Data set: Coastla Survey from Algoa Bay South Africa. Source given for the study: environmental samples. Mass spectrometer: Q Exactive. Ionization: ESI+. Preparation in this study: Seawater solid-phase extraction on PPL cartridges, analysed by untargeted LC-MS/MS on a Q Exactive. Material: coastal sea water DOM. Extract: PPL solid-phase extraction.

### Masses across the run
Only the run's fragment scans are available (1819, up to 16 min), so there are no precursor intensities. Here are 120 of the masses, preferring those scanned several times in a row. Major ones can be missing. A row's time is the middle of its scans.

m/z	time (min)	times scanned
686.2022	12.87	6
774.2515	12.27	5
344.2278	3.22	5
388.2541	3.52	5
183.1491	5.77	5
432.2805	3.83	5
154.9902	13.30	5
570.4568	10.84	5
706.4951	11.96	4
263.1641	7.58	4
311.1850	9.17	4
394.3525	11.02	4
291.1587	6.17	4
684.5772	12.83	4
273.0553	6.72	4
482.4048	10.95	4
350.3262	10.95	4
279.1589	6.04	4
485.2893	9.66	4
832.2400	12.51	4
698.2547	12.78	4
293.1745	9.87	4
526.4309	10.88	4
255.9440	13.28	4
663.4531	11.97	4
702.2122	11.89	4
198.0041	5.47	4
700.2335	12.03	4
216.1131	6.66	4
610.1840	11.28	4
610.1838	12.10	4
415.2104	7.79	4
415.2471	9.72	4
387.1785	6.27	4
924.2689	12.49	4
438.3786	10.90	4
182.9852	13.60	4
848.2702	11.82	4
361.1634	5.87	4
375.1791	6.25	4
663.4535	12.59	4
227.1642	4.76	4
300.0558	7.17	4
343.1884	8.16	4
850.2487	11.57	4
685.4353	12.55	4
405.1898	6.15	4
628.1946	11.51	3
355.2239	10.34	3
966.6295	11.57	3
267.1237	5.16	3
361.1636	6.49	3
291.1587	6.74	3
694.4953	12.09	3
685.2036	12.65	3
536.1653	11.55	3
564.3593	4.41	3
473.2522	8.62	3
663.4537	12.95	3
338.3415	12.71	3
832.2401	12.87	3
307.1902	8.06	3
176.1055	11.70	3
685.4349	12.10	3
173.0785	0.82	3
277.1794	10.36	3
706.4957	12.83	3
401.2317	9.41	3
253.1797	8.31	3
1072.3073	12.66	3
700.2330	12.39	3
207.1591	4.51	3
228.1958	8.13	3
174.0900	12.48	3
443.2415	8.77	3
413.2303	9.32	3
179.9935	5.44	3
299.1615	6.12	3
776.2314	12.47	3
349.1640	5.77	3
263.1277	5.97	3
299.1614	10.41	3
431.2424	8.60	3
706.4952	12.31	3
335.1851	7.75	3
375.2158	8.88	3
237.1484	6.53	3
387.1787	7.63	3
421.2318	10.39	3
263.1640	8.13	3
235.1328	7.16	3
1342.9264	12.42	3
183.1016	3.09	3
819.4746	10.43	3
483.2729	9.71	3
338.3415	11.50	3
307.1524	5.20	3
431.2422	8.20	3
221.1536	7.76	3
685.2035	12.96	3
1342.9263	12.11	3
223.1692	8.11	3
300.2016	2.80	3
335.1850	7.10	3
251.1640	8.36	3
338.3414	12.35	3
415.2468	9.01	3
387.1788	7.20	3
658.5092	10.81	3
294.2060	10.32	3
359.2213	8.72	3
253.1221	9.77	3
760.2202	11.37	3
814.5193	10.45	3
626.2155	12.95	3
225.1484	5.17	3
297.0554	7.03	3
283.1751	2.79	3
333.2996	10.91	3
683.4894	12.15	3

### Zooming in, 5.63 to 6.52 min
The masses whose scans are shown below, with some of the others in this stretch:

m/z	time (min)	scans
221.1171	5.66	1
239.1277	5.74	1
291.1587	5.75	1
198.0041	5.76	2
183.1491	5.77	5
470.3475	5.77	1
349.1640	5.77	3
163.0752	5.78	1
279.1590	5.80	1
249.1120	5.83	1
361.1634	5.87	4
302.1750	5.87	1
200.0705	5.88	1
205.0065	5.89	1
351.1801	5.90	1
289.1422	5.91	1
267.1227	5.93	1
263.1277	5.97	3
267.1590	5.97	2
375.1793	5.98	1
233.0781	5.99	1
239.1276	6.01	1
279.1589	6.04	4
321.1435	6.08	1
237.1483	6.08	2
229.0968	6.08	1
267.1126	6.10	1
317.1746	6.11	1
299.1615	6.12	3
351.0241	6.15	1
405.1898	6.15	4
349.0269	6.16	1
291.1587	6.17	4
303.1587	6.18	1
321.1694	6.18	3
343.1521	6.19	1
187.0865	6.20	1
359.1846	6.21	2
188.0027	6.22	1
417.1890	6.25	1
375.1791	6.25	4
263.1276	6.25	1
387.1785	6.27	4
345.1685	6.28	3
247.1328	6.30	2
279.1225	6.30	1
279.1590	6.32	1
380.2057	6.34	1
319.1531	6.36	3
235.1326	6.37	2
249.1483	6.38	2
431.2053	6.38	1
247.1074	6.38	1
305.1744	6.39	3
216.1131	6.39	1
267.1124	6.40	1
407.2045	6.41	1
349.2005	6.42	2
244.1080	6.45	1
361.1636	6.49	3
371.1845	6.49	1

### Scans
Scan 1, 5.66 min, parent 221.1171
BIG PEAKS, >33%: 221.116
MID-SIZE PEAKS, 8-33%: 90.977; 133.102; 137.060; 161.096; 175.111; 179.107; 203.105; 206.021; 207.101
Losses from the precursor: C2H2O to 179.107, CH2O2 to 175.111, C2H4O2 to 161.096. Low-mass fragments fit 161.096 C11H13O+.

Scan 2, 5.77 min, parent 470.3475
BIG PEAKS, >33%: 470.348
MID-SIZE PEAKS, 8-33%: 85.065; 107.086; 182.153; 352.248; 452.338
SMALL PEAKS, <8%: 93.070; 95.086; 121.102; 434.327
Assigned ions: 452.338 C26H46NO5+, 352.248 C20H34NO4+, 107.086 C8H11+, 85.065 C5H9O+. [M+H]+ of C26H47NO6; a weak lead is CCCCC(O)C(O)C=CC=C(CCCCC1NC(C)CCCC1CC(=O)O)CC(O)CO or something close to it.
Structure candidates for C26H47NO6 [M+H]+, most likely first: 0.34 CCCCC(O)C(O)C=CC=C(CCCCC1NC(C)CCCC1CC(=O)O)CC(O)CO; 0.66 something else

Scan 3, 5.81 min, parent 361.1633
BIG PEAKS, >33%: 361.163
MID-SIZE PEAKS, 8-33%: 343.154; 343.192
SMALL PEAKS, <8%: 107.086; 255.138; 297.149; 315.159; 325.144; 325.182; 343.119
Losses from the precursor: H2O to 343.154, 2 H2O to 325.144, CH2O2 to 315.159. Low-mass fragments fit 107.086 C8H11+.

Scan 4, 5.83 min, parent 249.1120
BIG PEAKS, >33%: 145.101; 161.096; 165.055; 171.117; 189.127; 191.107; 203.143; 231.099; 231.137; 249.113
Assigned product ions: 171.117 C13H15+, 165.055 C9H9O3+. The ion is C14H17O4+.

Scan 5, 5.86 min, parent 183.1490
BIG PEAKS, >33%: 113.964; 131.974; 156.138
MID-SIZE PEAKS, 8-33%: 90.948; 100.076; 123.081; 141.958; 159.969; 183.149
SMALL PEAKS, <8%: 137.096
Assigned product ions: 156.138 C9H18NO+, 137.096 C9H13O+, 123.081 C8H11O+, 100.076 C5H10NO+. Ion C10H19N2O+, likely [M+H]+ of C10H18N2O; structure open. Some main peaks are unassigned, so the spectrum may be mixed.

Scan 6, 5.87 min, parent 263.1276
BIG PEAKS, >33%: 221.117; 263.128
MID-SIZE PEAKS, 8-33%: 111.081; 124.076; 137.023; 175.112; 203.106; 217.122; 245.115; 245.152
The ion is C15H19O4+.

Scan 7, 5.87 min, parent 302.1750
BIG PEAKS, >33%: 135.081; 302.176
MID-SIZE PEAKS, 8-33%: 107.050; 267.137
The ion is C18H24NO3+. Class: Benzene and substituted derivatives.

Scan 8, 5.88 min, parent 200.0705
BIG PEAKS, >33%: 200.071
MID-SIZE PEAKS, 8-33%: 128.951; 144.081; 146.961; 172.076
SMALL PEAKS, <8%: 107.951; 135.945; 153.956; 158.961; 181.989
Ion formula probably C12H10NO2+. This spectrum alone may not be enough to confirm it.

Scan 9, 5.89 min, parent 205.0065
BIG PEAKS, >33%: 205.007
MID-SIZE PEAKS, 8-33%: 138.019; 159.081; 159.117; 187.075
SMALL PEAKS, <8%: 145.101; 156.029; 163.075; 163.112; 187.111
Unassigned.

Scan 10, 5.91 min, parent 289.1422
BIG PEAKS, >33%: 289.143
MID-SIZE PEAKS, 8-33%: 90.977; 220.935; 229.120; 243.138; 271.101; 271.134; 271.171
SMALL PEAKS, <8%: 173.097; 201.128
The ion is C17H21O4+. Possibly formed in the source.

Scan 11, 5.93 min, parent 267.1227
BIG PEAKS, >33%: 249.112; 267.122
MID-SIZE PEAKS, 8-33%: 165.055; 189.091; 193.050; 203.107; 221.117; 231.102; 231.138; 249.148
The ion is C14H19O5+.

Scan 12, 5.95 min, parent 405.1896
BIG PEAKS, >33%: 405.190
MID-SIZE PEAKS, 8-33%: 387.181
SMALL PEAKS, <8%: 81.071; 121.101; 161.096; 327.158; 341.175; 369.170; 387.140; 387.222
Ion formula probably C22H29O7+. A better scan would help confirm this.

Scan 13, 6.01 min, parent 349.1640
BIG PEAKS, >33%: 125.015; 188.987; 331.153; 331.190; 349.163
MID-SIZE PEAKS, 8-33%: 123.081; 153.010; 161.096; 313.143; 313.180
Losses from the precursor: H2O to 331.153, 2 H2O to 313.143. Low-mass fragments fit 161.096 C11H13O+, 123.081 C8H11O+.

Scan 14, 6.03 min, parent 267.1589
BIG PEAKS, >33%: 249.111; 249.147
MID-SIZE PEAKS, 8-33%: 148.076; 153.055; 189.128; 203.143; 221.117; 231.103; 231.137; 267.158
The ion is C15H23O4+.

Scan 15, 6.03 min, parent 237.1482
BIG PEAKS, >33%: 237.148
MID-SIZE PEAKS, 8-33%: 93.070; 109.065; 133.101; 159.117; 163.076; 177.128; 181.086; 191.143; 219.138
Peaks explained: 219.138 C14H19O2+, 181.086 C10H13O3+, 177.128 C12H17O+, 163.076 C10H11O2+. Ion C14H21O3+, likely [M+H]+ of C14H20O3; structure open.

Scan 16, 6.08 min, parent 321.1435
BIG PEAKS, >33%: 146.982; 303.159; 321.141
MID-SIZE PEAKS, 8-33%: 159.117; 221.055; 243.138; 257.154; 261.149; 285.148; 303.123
Unknown.

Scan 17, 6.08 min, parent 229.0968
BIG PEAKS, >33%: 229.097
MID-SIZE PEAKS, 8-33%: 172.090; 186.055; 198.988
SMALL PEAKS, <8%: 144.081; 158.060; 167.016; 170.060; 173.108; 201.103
Ion formula probably C13H13N2O2+.

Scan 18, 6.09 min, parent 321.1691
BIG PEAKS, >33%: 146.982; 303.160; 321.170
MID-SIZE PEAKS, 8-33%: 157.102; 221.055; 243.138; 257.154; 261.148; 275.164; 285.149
Peaks explained: 303.160 C18H23O4+, 285.149 C18H21O3+, 257.154 C17H21O2+. Ion C18H25O5+, likely [M+H]+ of C18H24O5; structure open.

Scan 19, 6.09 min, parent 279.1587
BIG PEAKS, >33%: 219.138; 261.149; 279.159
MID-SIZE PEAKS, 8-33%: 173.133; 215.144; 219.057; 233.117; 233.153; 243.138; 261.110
Peaks explained: 261.149 C16H21O3+, 243.138 C16H19O2+, 219.138 C14H19O2+, 173.133 C13H17+. Ion C16H23O4+, likely [M+H]+ of C16H22O4; structure open.

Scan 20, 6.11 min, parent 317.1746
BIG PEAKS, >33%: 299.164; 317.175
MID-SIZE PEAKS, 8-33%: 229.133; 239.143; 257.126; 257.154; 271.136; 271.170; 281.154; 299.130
The ion is C19H25O4+.

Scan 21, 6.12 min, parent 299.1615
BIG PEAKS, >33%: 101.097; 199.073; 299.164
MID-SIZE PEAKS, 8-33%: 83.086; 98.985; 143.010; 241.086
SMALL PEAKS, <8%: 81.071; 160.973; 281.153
Likely Bis(2-butoxyethyl) hydrogen phosphate, CCCCOCCOP(=O)(O)OCCOCCCC or a close isomer (C12H27O6P, [M+H]+). Class: Organic phosphoric acids and derivatives.
Structure candidates for C12H27O6P [M+H]+, most likely first: 0.15 Bis(2-butoxyethyl) hydrogen phosphate, CCCCOCCOP(=O)(O)OCCOCCCC; 0.85 something else

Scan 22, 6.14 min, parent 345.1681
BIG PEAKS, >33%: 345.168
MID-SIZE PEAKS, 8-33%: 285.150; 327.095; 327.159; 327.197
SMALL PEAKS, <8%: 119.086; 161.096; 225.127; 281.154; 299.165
Ion formula probably C18H26NaO5+. A better scan would help confirm this.

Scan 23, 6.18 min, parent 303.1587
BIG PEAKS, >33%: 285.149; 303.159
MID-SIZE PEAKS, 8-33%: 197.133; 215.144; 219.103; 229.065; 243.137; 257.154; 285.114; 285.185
The ion is C18H23O4+.

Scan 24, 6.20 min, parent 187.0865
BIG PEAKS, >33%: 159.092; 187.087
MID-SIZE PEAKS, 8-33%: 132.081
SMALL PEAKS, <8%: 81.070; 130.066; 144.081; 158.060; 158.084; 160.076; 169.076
Ion C11H11N2O+, likely [M+H]+ of C11H10N2O; structure open.

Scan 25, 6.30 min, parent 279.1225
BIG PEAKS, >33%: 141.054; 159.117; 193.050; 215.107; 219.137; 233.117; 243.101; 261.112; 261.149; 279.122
Fragments: 261.112 C15H17O4+, 233.117 C14H17O3+, 215.107 C14H15O2+. The ion is C15H19O5+.

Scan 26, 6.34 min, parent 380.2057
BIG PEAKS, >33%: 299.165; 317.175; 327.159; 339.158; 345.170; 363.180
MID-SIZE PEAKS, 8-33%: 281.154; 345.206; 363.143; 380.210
Ion C20H30NO6+, likely [M+NH4]+ of C20H26O6; structure open.

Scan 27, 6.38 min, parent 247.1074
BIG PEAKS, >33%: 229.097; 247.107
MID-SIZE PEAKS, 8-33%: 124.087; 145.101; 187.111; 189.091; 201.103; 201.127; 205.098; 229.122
Ion C13H15N2O3+, likely [M+H]+ of C13H14N2O3; structure open.

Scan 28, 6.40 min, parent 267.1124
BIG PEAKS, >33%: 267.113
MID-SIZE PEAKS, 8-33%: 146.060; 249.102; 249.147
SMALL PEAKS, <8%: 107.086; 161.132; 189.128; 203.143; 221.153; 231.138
Ion C16H15N2O2+, likely [M+H]+ of C16H14N2O2; structure open.

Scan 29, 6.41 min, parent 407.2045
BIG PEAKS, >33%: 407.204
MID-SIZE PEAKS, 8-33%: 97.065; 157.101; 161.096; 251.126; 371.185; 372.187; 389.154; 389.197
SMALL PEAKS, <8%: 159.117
Losses from the precursor: 2 H2O to 371.185. Low-mass fragments fit 157.101 C12H13+, 97.065 C6H9O+.

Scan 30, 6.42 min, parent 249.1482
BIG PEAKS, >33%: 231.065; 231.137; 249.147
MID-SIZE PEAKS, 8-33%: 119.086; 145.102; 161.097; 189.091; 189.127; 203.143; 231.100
Losses from the precursor: H2O to 231.137, CH2O2 to 203.143, C2H4O2 to 189.127. Low-mass fragments fit 119.086 C9H11+.

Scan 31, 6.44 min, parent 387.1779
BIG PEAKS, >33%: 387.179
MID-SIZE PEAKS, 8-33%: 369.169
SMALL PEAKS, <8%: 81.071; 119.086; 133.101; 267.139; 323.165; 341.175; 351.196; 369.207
Ion C20H28NaO6+, likely [M+Na]+ of C20H28O6; structure open.

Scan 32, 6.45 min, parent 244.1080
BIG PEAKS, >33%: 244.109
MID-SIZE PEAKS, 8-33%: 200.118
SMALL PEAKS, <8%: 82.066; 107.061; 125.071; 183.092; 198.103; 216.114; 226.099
Fragments: 226.099 C13H12N3O+, 216.114 C12H14N3O+, 200.118 C12H14N3+, 198.103 C12H12N3+, 107.061 C6H7N2+, 82.066 C5H8N+. [M+H]+ of C13H13N3O2; best candidate, uncertain: 4-[(4,6-dimethylpyrimidin-2-yl)amino]benzoic acid, Cc1cc(C)nc(Nc2ccc(C(=O)O)cc2)n1.
Structure candidates for C13H13N3O2 [M+H]+, most likely first: 0.50 4-[(4,6-dimethylpyrimidin-2-yl)amino]benzoic acid, Cc1cc(C)nc(Nc2ccc(C(=O)O)cc2)n1; 0.50 something else

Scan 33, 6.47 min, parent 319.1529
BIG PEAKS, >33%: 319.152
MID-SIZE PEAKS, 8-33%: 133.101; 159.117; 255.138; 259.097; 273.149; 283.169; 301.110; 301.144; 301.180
Losses from the precursor: H2O to 301.144, CH2O2 to 273.149, CH2O2 + H2O to 255.138.

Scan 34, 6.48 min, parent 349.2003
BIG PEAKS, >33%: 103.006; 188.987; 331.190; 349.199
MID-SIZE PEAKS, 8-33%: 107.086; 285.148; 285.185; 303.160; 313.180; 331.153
Losses from the precursor: H2O to 331.190, 2 H2O to 313.180, C2H6O to 303.160, CH2O2 + H2O to 285.185. Low-mass fragments fit 107.086 C8H11+.

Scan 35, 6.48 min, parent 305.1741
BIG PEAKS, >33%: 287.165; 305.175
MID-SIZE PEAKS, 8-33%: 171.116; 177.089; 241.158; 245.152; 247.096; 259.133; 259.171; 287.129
Fragment formulas: 287.165 C18H23O3+, 259.171 C17H23O2+. The ion is C18H25O4+.

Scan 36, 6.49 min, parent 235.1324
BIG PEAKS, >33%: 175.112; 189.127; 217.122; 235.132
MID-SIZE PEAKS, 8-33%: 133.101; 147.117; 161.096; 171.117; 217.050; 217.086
Losses from the precursor: H2O to 217.122, CH2O2 to 189.127, C2H4O2 to 175.112, CH2O2 + H2O to 171.117. Low-mass fragments fit 171.117 C13H15+, 161.096 C11H13O+, 147.117 C11H15+.

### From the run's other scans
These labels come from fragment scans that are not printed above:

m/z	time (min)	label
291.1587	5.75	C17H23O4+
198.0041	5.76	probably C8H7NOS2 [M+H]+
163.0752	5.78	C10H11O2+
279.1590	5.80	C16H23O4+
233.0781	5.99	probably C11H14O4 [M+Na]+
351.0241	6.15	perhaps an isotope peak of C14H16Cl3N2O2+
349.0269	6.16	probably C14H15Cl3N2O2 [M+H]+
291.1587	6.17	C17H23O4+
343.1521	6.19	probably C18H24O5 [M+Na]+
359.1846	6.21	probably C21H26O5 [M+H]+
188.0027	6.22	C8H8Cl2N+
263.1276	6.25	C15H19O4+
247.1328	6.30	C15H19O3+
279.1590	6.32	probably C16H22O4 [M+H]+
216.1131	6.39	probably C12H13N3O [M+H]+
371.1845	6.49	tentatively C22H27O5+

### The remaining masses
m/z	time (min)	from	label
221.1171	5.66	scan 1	not assigned
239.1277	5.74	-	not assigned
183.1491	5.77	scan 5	probably C10H18N2O [M+H]+ (the spectrum may be mixed)
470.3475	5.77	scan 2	tentatively CCCCC(O)C(O)C=CC=C(CCCCC1NC(C)CCCC1CC(=O)O)CC(O)CO or an isomer, C26H47NO6 [M+H]+
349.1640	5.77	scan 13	not assigned
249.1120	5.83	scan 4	C14H17O4+
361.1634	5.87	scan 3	not assigned
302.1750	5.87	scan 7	C18H24NO3+
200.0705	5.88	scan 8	tentatively C12H10NO2+
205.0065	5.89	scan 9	not assigned
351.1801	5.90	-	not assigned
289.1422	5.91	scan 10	probably C17H21O4+
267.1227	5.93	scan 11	C14H19O5+
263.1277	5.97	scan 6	C15H19O4+
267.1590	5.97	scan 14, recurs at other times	probably C15H23O4+ (perhaps background, or a peak's tail)
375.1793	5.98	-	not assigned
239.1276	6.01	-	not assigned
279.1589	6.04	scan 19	probably C16H22O4 [M+H]+
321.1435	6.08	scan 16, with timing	probably [M+Na]+ of the molecule that gives 299.1615 (likely Bis(2-butoxyethyl) hydrogen phosphate or an isomer), usually a lab contaminant
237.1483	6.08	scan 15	probably C14H20O3 [M+H]+
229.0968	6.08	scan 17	tentatively C13H13N2O2+
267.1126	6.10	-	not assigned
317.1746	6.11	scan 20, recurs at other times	C19H25O4+ (perhaps background, or a peak's tail)
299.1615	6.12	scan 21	likely Bis(2-butoxyethyl) hydrogen phosphate or an isomer, C12H27O6P [M+H]+, usually a lab contaminant
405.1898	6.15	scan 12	tentatively C22H29O7+
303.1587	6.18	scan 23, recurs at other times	C18H23O4+ (perhaps background, or a peak's tail)
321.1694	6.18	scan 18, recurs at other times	probably C18H24O5 [M+H]+ (perhaps background, or a peak's tail)
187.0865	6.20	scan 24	probably C11H10N2O [M+H]+
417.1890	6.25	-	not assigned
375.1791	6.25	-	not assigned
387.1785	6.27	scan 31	probably C20H28O6 [M+Na]+
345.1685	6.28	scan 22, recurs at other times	tentatively C18H26NaO5+ (perhaps background, or a peak's tail)
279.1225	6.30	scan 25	C15H19O5+
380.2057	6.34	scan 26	probably C20H26O6 [M+NH4]+
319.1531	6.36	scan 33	not assigned
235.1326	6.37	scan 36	not assigned
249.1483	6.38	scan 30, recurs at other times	not assigned (perhaps background, or a peak's tail)
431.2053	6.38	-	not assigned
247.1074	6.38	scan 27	probably C13H14N2O3 [M+H]+
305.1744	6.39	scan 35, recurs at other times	C18H25O4+ (perhaps background, or a peak's tail)
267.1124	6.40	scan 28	probably C16H14N2O2 [M+H]+
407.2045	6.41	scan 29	not assigned
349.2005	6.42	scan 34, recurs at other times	not assigned (perhaps background, or a peak's tail)
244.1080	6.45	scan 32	tentatively 4-[(4,6-dimethylpyrimidin-2-yl)amino]benzoic acid, C13H13N3O2 [M+H]+
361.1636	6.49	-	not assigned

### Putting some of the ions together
- At 6.12 min, 2 masses probably come from one molecule, likely Bis(2-butoxyethyl) hydrogen phosphate or an isomer (C12H27O6P), usually a lab contaminant: 299.1615 [M+H]+ and 321.1435 [M+Na]+.